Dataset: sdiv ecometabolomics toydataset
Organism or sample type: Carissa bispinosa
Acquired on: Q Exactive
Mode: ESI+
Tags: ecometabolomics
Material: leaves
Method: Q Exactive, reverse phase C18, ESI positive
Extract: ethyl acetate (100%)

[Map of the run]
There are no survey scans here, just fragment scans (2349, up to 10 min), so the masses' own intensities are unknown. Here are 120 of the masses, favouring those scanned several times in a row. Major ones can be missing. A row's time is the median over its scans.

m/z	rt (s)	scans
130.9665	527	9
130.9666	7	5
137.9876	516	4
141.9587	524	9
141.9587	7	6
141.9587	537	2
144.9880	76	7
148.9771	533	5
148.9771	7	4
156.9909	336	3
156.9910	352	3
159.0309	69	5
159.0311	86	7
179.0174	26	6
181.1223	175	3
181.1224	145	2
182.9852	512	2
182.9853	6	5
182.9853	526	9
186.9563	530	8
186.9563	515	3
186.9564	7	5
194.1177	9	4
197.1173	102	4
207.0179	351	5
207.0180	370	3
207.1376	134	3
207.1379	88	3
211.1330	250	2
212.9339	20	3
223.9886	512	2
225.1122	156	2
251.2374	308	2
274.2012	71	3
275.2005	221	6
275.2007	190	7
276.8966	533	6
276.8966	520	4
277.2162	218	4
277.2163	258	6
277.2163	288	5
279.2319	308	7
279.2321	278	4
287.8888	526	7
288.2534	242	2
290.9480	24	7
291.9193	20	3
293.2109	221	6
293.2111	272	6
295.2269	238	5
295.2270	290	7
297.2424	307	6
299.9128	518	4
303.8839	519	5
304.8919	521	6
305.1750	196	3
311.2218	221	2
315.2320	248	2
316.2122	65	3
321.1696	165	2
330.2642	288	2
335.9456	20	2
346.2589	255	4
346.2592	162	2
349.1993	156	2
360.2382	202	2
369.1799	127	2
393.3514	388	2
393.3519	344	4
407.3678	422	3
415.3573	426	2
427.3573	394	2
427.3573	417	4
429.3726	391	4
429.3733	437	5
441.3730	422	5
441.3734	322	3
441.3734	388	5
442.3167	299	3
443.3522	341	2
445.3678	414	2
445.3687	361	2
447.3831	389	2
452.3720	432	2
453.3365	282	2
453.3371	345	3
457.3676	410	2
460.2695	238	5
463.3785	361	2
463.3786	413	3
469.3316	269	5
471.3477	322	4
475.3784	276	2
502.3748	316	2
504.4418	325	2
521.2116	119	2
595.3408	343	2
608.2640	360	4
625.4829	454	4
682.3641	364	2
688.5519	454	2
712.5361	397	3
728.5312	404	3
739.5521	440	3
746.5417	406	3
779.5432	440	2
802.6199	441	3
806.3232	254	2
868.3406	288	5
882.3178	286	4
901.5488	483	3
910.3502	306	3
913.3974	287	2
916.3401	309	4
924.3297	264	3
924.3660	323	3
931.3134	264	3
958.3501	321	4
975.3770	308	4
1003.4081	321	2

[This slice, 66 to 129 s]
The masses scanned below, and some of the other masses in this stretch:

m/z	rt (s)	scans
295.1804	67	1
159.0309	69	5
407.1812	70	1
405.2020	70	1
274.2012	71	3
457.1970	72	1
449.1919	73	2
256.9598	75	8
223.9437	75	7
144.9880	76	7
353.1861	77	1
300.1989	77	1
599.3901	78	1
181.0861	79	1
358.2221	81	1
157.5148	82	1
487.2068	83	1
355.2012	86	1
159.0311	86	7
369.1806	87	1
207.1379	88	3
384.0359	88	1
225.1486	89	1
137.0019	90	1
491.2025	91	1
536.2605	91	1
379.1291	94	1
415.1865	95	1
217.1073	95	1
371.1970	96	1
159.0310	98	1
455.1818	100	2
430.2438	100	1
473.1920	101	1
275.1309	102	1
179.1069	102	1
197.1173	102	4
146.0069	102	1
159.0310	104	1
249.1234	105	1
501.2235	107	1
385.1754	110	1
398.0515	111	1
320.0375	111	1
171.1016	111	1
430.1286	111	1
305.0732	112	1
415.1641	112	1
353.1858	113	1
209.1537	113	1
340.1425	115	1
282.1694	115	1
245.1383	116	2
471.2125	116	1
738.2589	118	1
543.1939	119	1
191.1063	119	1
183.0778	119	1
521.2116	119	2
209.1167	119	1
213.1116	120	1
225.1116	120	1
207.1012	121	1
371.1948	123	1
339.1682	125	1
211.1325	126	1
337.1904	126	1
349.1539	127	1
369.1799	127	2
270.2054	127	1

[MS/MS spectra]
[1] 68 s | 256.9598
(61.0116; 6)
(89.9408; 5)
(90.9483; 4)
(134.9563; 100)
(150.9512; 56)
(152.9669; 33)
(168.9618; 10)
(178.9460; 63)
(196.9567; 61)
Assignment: Reads as inorganic or metal-containing ion.

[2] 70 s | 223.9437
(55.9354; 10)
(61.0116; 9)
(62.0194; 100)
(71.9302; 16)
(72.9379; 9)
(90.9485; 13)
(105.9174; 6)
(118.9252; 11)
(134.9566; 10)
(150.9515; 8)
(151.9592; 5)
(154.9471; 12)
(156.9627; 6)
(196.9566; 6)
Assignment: Reads as inorganic or metal-containing ion.

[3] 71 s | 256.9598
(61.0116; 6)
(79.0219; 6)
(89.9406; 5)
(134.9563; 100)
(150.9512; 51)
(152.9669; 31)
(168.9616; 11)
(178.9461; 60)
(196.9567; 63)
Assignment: Reads as inorganic or metal-containing ion.

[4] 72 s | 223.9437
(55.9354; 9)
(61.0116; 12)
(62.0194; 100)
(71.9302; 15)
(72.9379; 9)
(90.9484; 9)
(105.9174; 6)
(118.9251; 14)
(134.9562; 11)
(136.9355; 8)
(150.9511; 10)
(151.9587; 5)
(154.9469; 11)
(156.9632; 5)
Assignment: Reads as inorganic or metal-containing ion.

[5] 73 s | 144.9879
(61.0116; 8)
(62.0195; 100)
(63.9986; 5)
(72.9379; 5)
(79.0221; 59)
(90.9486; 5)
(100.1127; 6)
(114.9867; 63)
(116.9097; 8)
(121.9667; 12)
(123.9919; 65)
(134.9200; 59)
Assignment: Reads as inorganic or metal-containing ion. This scan alone may not settle the call.

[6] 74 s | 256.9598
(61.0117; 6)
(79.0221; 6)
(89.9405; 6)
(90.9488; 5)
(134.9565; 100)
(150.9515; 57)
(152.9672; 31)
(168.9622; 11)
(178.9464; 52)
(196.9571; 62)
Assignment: Reads as inorganic or metal-containing ion.

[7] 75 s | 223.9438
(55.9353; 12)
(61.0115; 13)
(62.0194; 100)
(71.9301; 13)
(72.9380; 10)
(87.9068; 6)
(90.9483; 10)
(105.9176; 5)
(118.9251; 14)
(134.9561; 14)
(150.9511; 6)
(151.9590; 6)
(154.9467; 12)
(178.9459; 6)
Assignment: Reads as inorganic or metal-containing ion.

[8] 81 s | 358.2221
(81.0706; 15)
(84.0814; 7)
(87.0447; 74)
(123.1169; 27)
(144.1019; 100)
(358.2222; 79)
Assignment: The ion is C18H32NO6+.
Peak assignments:
  81.0706 = C6H9+
  84.0814 = C5H10N+
  87.0447 = C4H7O2+
  123.1169 = C9H15+
  144.1019 = C7H14NO2+
  358.2222 = C18H32NO6+ (precursor)

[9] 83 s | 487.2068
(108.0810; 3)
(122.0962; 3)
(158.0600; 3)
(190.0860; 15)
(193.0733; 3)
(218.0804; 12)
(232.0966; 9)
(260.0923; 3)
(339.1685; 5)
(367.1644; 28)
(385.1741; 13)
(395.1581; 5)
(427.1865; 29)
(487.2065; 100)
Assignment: Precursor loses C2H4O2 to 427.1865. Low-mass fragments fit 122.0962 C8H12N+, 108.0810 C7H10N+.

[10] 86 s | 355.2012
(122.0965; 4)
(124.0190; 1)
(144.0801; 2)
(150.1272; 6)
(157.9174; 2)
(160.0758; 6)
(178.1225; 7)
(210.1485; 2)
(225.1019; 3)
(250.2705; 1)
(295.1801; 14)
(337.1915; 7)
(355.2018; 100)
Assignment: The ion is C21H27N2O3+.

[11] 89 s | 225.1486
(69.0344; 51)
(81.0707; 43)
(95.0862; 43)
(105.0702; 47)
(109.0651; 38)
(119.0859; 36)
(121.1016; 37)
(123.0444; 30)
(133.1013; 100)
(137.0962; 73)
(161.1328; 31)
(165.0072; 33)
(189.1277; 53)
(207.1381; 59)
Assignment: Likely formula C13H20O3 ([M+H]+, ion C13H21O3+).
Peak assignments:
  69.0344 = C4H5O+
  81.0707 = C6H9+
  95.0862 = C7H11+
  105.0702 = C8H9+
  109.0651 = C7H9O+
  119.0859 = C9H11+
  121.1016 = C9H13+
  123.0444 = C7H7O2+
  133.1013 = C10H13+ loss of C3H8O3
  137.0962 = C9H13O+ loss of C4H8O2
  161.1328 = C12H17+ loss of CH2O2 + H2O
  189.1277 = C13H17O+ loss of 2 H2O
  207.1381 = C13H19O2+ loss of H2O

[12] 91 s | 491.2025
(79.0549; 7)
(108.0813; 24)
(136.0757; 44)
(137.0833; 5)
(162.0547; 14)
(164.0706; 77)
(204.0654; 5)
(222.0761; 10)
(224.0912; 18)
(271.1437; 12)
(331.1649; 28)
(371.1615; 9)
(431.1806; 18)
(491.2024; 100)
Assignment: Low-mass fragments fit 108.0813 C7H10N+, 79.0549 C6H7+.

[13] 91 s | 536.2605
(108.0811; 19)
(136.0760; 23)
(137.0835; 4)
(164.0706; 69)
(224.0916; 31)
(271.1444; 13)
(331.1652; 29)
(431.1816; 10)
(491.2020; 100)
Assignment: Candidate ion formulas, none certain: C26H38N3O9+, score 0.24. Low-mass fragments fit 136.0760 C8H10NO+, 108.0811 C7H10N+. Often a marker: 136.0760 (tyrosine immonium); isomers are possible.

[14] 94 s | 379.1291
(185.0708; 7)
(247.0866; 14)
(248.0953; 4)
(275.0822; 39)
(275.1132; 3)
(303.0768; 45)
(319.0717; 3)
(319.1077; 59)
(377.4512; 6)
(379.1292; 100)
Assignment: Likely formula C21H18N2O5 ([M+H]+, ion C21H19N2O5+).
Peak assignments:
  185.0708 = C11H9N2O+
  247.0866 = C16H11N2O+
  275.0822 = C17H11N2O2+
  303.0768 = C18H11N2O3+ loss of C3H8O2
  319.0717 = C18H11N2O4+ loss of C3H8O
  319.1077 = C19H15N2O3+ loss of C2H4O2
  379.1292 = C21H19N2O5+ (precursor)

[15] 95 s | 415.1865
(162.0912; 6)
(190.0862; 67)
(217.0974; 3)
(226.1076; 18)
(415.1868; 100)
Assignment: The ion is C22H27N2O6+.
Peak assignments:
  162.0912 = C10H12NO+
  190.0862 = C11H12NO2+
  217.0974 = C12H13N2O2+
  226.1076 = C11H16NO4+
  415.1868 = C22H27N2O6+ (precursor)

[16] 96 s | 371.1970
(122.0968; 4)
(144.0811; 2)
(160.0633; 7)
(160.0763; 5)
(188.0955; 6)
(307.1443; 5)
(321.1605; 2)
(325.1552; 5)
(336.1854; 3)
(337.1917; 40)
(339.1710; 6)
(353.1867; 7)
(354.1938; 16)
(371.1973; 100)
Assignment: Likely formula C21H26N2O4 ([M+H]+, ion C21H27N2O4+).
Peak assignments:
  122.0968 = C8H12N+
  144.0811 = C10H10N+
  160.0633 = C9H8N2O+•
  160.0763 = C10H10NO+
  188.0955 = C11H12N2O+•
  307.1443 = C19H19N2O2+
  321.1605 = C20H21N2O2+
  325.1552 = C19H21N2O3+ loss of C2H6O
  339.1710 = C20H23N2O3+ loss of CH4O
  353.1867 = C21H25N2O3+ loss of H2O
  354.1938 = C21H26N2O3+•
  371.1973 = C21H27N2O4+ (precursor)
Candidates for C21H26N2O4 [M+H]+, with the chance of each:
  CCC12CCC[N+]3([O-])CCC4(C(=Nc5ccccc54)C(O)(C(=O)OC)C1)C23: 0.30
  Vincamine N-oxide, CCC12CCC[N+]3([O-])CCc4c(n(c5ccccc45)C(O)(C(=O)OC)C1)C23: 0.09
  CCC1CC2CC3(C(=O)OC)C4=Nc5ccccc5C4(O)CC[N+]([O-])(C2)C13 (in silico): 0.06
  something else: 0.55

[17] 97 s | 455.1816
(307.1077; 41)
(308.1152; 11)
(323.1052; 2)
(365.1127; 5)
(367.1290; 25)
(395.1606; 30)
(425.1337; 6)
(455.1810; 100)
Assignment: The ion is C24H27N2O7+. Another ion of the same compound would help confirm this.
Peak assignments:
  307.1077 = C18H15N2O3+
  308.1152 = C15H18NO6+
  323.1052 = C18H15N2O4+
  367.1290 = C20H19N2O5+ loss of C4H8O2
  395.1606 = C22H23N2O5+ loss of C2H4O2
  455.1810 = C24H27N2O7+ (precursor)

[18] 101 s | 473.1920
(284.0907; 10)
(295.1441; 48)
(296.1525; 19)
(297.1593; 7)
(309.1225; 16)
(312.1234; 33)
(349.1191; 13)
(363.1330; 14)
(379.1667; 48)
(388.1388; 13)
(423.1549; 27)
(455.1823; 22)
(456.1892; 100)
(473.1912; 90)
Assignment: Likely formula C24H28N2O8 ([M+H]+, ion C24H29N2O8+).
Peak assignments:
  284.0907 = C13H16O7+•
  295.1441 = C18H19N2O2+
  296.1525 = C18H20N2O2+•
  309.1225 = C15H19NO6+•
  312.1234 = C18H18NO4+
  363.1330 = C18H21NO7+•
  379.1667 = C22H23N2O4+ loss of C2H6O4
  388.1388 = C20H22NO7+ loss of C4H7NO
  423.1549 = C23H23N2O6+
  455.1823 = C24H27N2O7+ loss of H2O
  456.1892 = C24H28N2O7+•
  473.1912 = C24H29N2O8+ (precursor)

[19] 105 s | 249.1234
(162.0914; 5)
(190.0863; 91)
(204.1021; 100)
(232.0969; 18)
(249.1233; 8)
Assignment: Likely formula C13H16N2O3 ([M+H]+, ion C13H17N2O3+).
Peak assignments:
  162.0914 = C10H12NO+ loss of C3H5NO2
  190.0863 = C11H12NO2+ loss of C2H5NO
  204.1021 = C12H14NO2+ loss of CH3NO
  232.0969 = C13H14NO3+ loss of NH3
  249.1233 = C13H17N2O3+ (precursor)
Candidates for C13H16N2O3 [M+H]+, with the chance of each:
  2-(5-methoxy-1,3-dimethyl-2-oxoindol-3-yl)acetamide, COc1ccc2c(c1)C(C)(CC(N)=O)C(=O)N2C: 0.30
  something else: 0.70

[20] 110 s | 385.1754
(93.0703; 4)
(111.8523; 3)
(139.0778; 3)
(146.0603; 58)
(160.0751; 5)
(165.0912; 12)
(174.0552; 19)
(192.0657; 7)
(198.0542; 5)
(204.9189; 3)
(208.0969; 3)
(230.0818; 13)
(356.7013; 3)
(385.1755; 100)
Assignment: Ion formula probably C21H25N2O5+.
Peak assignments:
  93.0703 = C7H9+
  146.0603 = C9H8NO+
  165.0912 = C10H13O2+
  174.0552 = C10H8NO2+
  192.0657 = C10H10NO3+
  208.0969 = C11H14NO3+
  230.0818 = C13H12NO3+
  385.1755 = C21H25N2O5+ (precursor)

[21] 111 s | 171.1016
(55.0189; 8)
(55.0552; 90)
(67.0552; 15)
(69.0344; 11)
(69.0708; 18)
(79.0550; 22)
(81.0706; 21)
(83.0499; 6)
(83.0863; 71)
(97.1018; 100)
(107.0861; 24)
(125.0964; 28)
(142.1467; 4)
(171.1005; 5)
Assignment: The ion is C9H15O3+. Likely class: Lactones.
Peak assignments:
  55.0189 = C3H3O+
  55.0552 = C4H7+
  67.0552 = C5H7+
  69.0344 = C4H5O+
  69.0708 = C5H9+
  79.0550 = C6H7+ loss of C3H8O3
  81.0706 = C6H9+ loss of C3H6O3
  83.0499 = C5H7O+ loss of C4H8O2
  83.0863 = C6H11+ loss of C3H4O3
  97.1018 = C7H13+ loss of C2H2O3
  107.0861 = C8H11+ loss of CH2O2 + H2O
  125.0964 = C8H13O+ loss of CH2O2
  171.1005 = C9H15O3+ (precursor)

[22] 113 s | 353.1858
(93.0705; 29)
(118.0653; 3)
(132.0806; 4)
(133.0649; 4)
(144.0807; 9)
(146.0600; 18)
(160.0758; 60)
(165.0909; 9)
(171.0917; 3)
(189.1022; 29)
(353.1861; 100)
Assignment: The ion is C21H25N2O3+.
Peak assignments:
  93.0705 = C7H9+
  118.0653 = C8H8N+
  132.0806 = C9H10N+
  133.0649 = C9H9O+
  144.0807 = C10H10N+
  146.0600 = C9H8NO+
  160.0758 = C10H10NO+
  165.0909 = C10H13O2+
  171.0917 = C11H11N2+
  189.1022 = C11H13N2O+
  353.1861 = C21H25N2O3+ (precursor)

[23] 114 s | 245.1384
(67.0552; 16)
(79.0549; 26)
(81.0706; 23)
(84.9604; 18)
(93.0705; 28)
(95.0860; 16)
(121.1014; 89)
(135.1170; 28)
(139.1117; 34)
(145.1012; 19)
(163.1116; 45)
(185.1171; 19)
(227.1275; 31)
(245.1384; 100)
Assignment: Likely formula C12H20O5 ([M+H]+, ion C12H21O5+).
Peak assignments:
  67.0552 = C5H7+
  79.0549 = C6H7+
  81.0706 = C6H9+
  93.0705 = C7H9+
  95.0860 = C7H11+
  121.1014 = C9H13+
  135.1170 = C10H15+
  139.1117 = C9H15O+
  145.1012 = C11H13+
  163.1116 = C11H15O+
  185.1171 = C10H17O3+ loss of C2H4O2
  245.1384 = C12H21O5+ (precursor)
Candidates for C12H20O5 [M+H]+, with the chance of each:
  Pandangolide 1a, CC1CCCCCC(O)C(=O)C(O)CC(=O)O1: 0.09
  6-[5-(carboxymethyl)oxolan-2-yl]hexanoic acid, O=C(O)CCCCCC1CCC(CC(=O)O)O1: 0.05
  O=C(O)CCCCCCCC1OC(=O)CC1O: 0.03
  something else: 0.83

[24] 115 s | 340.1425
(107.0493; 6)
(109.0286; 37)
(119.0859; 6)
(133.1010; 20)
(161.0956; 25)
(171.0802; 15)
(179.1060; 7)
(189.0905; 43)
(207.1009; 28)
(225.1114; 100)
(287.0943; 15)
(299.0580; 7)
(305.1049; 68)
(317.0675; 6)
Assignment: Candidate ion formulas, none certain: C16H23ClN3O3+, score 0.14. Low-mass fragments fit 133.1010 C10H13+, 119.0859 C9H11+, 109.0286 C6H5O2+, 107.0493 C7H7O+.

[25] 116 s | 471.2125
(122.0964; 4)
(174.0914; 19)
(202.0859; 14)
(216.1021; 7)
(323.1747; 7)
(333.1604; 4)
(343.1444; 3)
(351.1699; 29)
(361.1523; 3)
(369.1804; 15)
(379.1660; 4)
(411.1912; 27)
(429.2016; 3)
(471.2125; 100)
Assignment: Likely formula C25H30N2O7 ([M+H]+, ion C25H31N2O7+).
Peak assignments:
  122.0964 = C8H12N+
  174.0914 = C11H12NO+
  216.1021 = C13H14NO2+
  323.1747 = C17H25NO5+•
  333.1604 = C21H21N2O2+
  343.1444 = C22H19N2O2+
  351.1699 = C18H25NO6+•
  369.1804 = C18H27NO7+•
  379.1660 = C22H23N2O4+ loss of C3H8O3
  411.1912 = C23H27N2O5+ loss of C2H4O2
  429.2016 = C23H29N2O6+ loss of C2H2O
  471.2125 = C25H31N2O7+ (precursor)
Candidates for C25H30N2O7 [M+H]+, with the chance of each:
  CCC12C=CCN3CCC4(c5ccc(OC)cc5N(C=O)C4C(O)(C(=O)OC)C1OC(C)=O)C32: 0.45
  CCC12CCN3C(=O)CCC45c6ccc(OC)cc6N(C)C4C(C(=O)OC)(OC315)C2OC(C)=O: 0.07
  something else: 0.48

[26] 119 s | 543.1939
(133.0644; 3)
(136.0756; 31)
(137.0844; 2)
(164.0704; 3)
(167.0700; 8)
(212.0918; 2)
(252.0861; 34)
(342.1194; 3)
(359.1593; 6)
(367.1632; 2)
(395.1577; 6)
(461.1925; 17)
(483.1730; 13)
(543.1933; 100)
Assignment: Candidate ion formulas, none certain: C22H31N4O12+, score 0.15. Precursor loses C2H4O2 to 483.1730.

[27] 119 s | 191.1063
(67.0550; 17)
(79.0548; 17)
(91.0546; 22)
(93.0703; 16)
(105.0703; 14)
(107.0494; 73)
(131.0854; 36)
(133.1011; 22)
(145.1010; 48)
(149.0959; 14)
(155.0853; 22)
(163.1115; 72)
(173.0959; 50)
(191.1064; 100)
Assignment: The ion is C12H15O2+.
Peak assignments:
  67.0550 = C5H7+
  79.0548 = C6H7+
  91.0546 = C7H7+
  93.0703 = C7H9+ loss of C5H6O2
  105.0703 = C8H9+ loss of C4H6O2
  107.0494 = C7H7O+ loss of C5H8O
  131.0854 = C10H11+ loss of C2H4O2
  133.1011 = C10H13+ loss of C2H2O2
  145.1010 = C11H13+ loss of CH2O2
  149.0959 = C10H13O+ loss of C2H2O
  155.0853 = C12H11+ loss of 2 H2O
  163.1115 = C11H15O+ loss of CO
  173.0959 = C12H13O+ loss of H2O
  191.1064 = C12H15O2+ (precursor)

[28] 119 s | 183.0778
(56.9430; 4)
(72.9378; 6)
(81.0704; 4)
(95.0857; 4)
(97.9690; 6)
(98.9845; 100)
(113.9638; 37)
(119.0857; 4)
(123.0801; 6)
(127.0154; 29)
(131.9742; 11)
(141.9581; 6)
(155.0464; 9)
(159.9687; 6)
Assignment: [M+H]+ of C6H15O4P; a weak lead is Triethyl phosphate, CCOP(=O)(OCC)OCC or something close to it. This scan alone may not settle the call.
Peak assignments:
  81.0704 = C6H9+
  98.9845 = H4O4P+ loss of C6H12
  127.0154 = C2H8O4P+ loss of C4H8
  155.0464 = C4H12O4P+ loss of C2H4
Candidates for C6H15O4P [M+H]+, with the chance of each:
  Triethyl phosphate, CCOP(=O)(OCC)OCC: 0.30
  something else: 0.70

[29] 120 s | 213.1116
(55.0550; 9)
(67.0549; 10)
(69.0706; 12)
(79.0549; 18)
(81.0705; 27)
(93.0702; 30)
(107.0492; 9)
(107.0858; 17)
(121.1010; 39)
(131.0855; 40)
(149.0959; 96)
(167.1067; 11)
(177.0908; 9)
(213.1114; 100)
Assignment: Precursor loses CH2O2 to 167.1067, CH2O2 + H2O to 149.0959, C5H8O4 to 81.0705. Low-mass fragments fit 121.1010 C9H13+, 107.0858 C8H11+, 93.0702 C7H9+, 81.0705 C6H9+, 79.0549 C6H7+, 69.0706 C5H9+, 67.0549 C5H7+, 55.0550 C4H7+.

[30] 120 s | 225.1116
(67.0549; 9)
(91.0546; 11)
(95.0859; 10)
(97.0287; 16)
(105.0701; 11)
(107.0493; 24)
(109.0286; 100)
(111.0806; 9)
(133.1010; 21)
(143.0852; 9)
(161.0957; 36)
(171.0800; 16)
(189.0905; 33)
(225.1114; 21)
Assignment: Likely formula C12H16O4 ([M+H]+, ion C12H17O4+).
Peak assignments:
  67.0549 = C5H7+
  91.0546 = C7H7+
  95.0859 = C7H11+
  97.0287 = C5H5O2+
  105.0701 = C8H9+
  107.0493 = C7H7O+
  109.0286 = C6H5O2+
  111.0806 = C7H11O+
  133.1010 = C10H13+ loss of C2H4O4
  143.0852 = C11H11+
  161.0957 = C11H13O+ loss of CH2O2 + H2O
  225.1114 = C12H17O4+ (precursor)
Candidates for C12H16O4 [M+H]+, with the chance of each:
  7-(2,5-dioxocyclopent-3-en-1-yl)heptanoic acid, O=C(O)CCCCCCC1C(=O)C=CC1=O: 0.21
  something else: 0.79

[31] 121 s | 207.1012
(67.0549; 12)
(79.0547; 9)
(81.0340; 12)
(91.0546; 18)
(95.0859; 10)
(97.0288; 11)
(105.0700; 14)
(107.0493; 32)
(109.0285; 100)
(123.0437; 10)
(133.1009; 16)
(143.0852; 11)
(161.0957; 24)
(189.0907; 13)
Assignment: Appears at about the same time as scan 30, and the two masses fit one molecule, C12H16O4, as [M+H]+ there and [M+H-H2O]+ here. That would make the ion C12H15O3+.
Peak assignments:
  67.0549 = C5H7+
  79.0547 = C6H7+
  81.0340 = C5H5O+
  91.0546 = C7H7+
  95.0859 = C7H11+
  97.0288 = C5H5O2+
  105.0700 = C8H9+
  107.0493 = C7H7O+
  109.0285 = C6H5O2+ loss of C6H10O
  123.0437 = C7H7O2+ loss of C5H8O
  133.1009 = C10H13+ loss of C2H2O3
  143.0852 = C11H11+ loss of CH2O2 + H2O
  161.0957 = C11H13O+ loss of CH2O2
  189.0907 = C12H13O2+ loss of H2O

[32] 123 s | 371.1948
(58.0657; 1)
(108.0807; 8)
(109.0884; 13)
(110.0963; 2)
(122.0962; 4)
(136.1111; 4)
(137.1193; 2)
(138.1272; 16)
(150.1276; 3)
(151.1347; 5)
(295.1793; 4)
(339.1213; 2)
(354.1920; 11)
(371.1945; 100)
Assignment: Low-mass fragments fit 150.1276 C10H16N+, 122.0962 C8H12N+, 110.0963 C7H12N+, 108.0807 C7H10N+, 58.0657 C3H8N+.

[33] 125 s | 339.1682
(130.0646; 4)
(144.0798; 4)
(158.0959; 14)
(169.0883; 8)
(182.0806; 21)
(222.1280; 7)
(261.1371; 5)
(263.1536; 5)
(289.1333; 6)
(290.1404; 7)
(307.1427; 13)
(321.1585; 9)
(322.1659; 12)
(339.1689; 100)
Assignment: Precursor loses H2O to 321.1585, CH4O to 307.1427.

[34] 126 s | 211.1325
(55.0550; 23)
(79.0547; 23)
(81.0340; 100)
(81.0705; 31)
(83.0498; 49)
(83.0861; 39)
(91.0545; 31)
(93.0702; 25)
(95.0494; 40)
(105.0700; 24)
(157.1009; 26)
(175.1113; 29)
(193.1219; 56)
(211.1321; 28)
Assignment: The ion is C12H19O3+.
Peak assignments:
  55.0550 = C4H7+
  79.0547 = C6H7+
  81.0340 = C5H5O+
  81.0705 = C6H9+
  83.0498 = C5H7O+
  83.0861 = C6H11+
  91.0545 = C7H7+
  93.0702 = C7H9+
  95.0494 = C6H7O+
  105.0700 = C8H9+
  157.1009 = C12H13+ loss of 3 H2O
  211.1321 = C12H19O3+ (precursor)
Candidates for C12H18O3 [M+H]+, with the chance of each:
  2-furan-octanoic acid, O=C(O)CCCCCCCc1ccco1: 0.29
  something else: 0.71

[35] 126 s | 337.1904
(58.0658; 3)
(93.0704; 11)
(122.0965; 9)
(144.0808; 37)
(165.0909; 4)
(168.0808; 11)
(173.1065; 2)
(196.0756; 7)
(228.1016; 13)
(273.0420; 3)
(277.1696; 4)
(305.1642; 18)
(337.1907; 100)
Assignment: Ion formula probably C21H25N2O2+. This scan alone may not settle the call.
Peak assignments:
  58.0658 = C3H8N+
  93.0704 = C7H9+
  122.0965 = C8H12N+
  144.0808 = C10H10N+
  165.0909 = C10H13O2+
  168.0808 = C12H10N+
  196.0756 = C13H10NO+
  337.1907 = C21H25N2O2+ (precursor)

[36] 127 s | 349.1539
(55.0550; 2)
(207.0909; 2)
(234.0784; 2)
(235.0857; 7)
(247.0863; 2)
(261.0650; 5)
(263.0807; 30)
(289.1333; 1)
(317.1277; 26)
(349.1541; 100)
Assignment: Ion formula probably C21H21N2O3+. Possibly formed in the source.

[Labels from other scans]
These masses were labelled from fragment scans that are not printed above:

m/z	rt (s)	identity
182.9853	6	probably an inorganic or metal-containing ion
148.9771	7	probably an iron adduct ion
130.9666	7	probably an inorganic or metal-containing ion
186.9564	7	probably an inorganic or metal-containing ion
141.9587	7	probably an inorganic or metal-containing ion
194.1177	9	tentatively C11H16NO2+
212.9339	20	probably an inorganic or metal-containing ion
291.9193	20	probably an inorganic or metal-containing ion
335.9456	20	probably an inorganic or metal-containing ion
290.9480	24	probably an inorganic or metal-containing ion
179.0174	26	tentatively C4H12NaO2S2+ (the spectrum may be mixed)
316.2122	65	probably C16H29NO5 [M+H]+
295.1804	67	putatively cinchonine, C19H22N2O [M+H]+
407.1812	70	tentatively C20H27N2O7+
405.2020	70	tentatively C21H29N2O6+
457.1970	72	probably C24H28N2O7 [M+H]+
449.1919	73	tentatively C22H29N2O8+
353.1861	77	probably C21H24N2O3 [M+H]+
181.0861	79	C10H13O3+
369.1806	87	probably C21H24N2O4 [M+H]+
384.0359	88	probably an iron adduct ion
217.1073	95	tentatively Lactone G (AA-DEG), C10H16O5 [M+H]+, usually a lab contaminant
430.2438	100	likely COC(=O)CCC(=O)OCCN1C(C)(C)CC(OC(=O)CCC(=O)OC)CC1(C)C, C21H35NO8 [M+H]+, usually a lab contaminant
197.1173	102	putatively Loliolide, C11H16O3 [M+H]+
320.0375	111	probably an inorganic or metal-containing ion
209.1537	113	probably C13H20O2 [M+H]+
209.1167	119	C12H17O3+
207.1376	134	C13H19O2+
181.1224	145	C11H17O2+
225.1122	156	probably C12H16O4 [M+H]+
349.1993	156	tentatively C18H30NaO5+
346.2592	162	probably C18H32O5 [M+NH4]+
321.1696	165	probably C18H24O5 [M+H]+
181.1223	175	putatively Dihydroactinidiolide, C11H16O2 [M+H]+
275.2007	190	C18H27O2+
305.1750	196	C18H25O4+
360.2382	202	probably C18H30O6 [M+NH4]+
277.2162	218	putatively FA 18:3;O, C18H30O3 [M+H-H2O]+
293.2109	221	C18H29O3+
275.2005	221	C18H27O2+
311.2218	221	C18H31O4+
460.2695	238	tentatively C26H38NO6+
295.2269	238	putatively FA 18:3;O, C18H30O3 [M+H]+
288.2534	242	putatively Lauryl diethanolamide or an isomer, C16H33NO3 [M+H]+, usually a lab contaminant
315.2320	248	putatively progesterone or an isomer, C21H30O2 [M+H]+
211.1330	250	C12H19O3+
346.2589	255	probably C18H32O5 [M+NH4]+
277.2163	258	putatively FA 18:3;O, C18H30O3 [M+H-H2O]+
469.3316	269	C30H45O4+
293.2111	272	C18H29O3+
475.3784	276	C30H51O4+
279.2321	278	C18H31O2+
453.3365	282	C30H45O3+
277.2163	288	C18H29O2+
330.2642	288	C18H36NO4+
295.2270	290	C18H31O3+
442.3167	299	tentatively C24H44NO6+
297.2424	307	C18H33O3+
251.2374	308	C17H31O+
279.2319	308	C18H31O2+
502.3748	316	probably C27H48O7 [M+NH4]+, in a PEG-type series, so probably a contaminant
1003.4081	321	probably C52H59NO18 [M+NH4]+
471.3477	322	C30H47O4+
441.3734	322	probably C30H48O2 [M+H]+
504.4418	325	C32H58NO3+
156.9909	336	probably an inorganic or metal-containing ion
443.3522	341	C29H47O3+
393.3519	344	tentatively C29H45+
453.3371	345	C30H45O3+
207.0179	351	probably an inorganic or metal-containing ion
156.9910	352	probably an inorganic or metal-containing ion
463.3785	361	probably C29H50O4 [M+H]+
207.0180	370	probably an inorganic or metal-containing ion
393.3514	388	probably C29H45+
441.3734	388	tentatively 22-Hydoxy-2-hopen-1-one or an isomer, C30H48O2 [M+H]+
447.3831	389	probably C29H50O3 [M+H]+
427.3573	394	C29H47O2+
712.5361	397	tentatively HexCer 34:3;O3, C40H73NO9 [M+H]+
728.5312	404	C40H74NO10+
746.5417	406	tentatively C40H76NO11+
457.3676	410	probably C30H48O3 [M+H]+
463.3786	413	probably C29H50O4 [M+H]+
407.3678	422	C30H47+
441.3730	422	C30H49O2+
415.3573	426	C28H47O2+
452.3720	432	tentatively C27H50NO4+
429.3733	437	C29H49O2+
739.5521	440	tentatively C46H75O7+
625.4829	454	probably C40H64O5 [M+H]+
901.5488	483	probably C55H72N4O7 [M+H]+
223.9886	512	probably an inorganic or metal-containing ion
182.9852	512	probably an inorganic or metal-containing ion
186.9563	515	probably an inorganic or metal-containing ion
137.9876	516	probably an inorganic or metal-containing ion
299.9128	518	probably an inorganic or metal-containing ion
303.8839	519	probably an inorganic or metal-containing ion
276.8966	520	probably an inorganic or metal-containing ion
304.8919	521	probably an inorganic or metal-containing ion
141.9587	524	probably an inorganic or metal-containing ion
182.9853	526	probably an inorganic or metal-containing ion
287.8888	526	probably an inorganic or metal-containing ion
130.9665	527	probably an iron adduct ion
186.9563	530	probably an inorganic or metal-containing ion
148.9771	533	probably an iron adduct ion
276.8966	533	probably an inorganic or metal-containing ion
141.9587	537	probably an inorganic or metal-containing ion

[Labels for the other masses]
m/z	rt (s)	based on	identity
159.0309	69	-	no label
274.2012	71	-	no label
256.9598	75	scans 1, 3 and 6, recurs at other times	probably an inorganic or metal-containing ion (perhaps background, or a peak's tail)
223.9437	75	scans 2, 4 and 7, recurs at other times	probably an inorganic or metal-containing ion (perhaps background, or a peak's tail)
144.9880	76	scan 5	probably an inorganic or metal-containing ion
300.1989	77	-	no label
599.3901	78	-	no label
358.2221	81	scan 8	C18H32NO6+
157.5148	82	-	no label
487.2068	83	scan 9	no label
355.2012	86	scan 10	probably C21H27N2O3+
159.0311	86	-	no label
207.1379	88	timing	probably [M+H-H2O]+ of the molecule that gives 225.1486 (C13H20O3)
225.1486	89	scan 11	probably C13H20O3 [M+H]+
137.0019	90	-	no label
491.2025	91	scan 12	no label
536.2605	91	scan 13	no label
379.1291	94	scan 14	probably C21H18N2O5 [M+H]+
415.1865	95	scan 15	C22H27N2O6+
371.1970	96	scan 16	probably C21H26N2O4 [M+H]+
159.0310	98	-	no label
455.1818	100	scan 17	probably C24H27N2O7+
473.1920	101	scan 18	probably C24H28N2O8 [M+H]+
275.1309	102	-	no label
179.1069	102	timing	probably [M+H-H2O]+ of the molecule that gives 197.1173 (putatively Loliolide)
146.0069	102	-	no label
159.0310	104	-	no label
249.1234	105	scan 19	probably C13H16N2O3 [M+H]+
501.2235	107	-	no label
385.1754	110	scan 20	tentatively C21H25N2O5+
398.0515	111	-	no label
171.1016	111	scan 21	C9H15O3+
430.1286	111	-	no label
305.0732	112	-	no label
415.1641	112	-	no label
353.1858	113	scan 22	C21H25N2O3+
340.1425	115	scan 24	no label
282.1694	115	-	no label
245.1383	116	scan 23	probably C12H20O5 [M+H]+
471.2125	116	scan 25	probably C25H30N2O7 [M+H]+
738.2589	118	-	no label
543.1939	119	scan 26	no label
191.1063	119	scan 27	C12H15O2+
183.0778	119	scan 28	tentatively Triethyl phosphate or an isomer, C6H15O4P [M+H]+, usually a lab contaminant
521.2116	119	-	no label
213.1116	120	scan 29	no label
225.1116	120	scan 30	probably C12H16O4 [M+H]+
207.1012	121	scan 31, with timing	probably [M+H-H2O]+ of the molecule that gives 225.1116 (C12H16O4)
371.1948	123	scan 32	no label
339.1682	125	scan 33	no label
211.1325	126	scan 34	C12H19O3+
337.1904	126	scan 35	tentatively C21H25N2O2+
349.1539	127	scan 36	tentatively C21H21N2O3+
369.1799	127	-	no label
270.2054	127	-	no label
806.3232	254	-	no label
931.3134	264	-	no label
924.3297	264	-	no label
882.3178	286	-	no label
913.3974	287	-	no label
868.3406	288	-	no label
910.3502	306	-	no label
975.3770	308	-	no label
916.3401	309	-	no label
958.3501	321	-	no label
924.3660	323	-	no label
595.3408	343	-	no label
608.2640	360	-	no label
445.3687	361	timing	probably [M+H-H2O]+ of the molecule that gives 463.3785 (C29H50O4)
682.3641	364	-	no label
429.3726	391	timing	probably [M+H-H2O]+ of the molecule that gives 447.3831 (C29H50O3)
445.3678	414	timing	probably [M+H-H2O]+ of the molecule that gives 463.3786 (C29H50O4)
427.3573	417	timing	probably [M+H-2H2O]+ of the molecule that gives 463.3786 (C29H50O4)
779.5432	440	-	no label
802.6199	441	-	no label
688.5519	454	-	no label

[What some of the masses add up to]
- At 89 s, 2 masses probably come from one molecule, C13H20O3: 225.1486 [M+H]+ and 207.1379 [M+H-H2O]+.
- At 102 s, 2 masses probably come from one molecule, putatively Loliolide (C11H16O3): 197.1173 [M+H]+ and 179.1069 [M+H-H2O]+.
- At 120 s, 2 masses probably come from one molecule, C12H16O4: 225.1116 [M+H]+ and 207.1012 [M+H-H2O]+.
- At 361 s, 2 masses probably come from one molecule, C29H50O4: 463.3785 [M+H]+ and 445.3687 [M+H-H2O]+.
- At 389 s, 2 masses probably come from one molecule, C29H50O3: 447.3831 [M+H]+ and 429.3726 [M+H-H2O]+.
- At 413 s, 3 masses probably come from one molecule, C29H50O4: 463.3786 [M+H]+, 445.3678 [M+H-H2O]+ and 427.3573 [M+H-2H2O]+.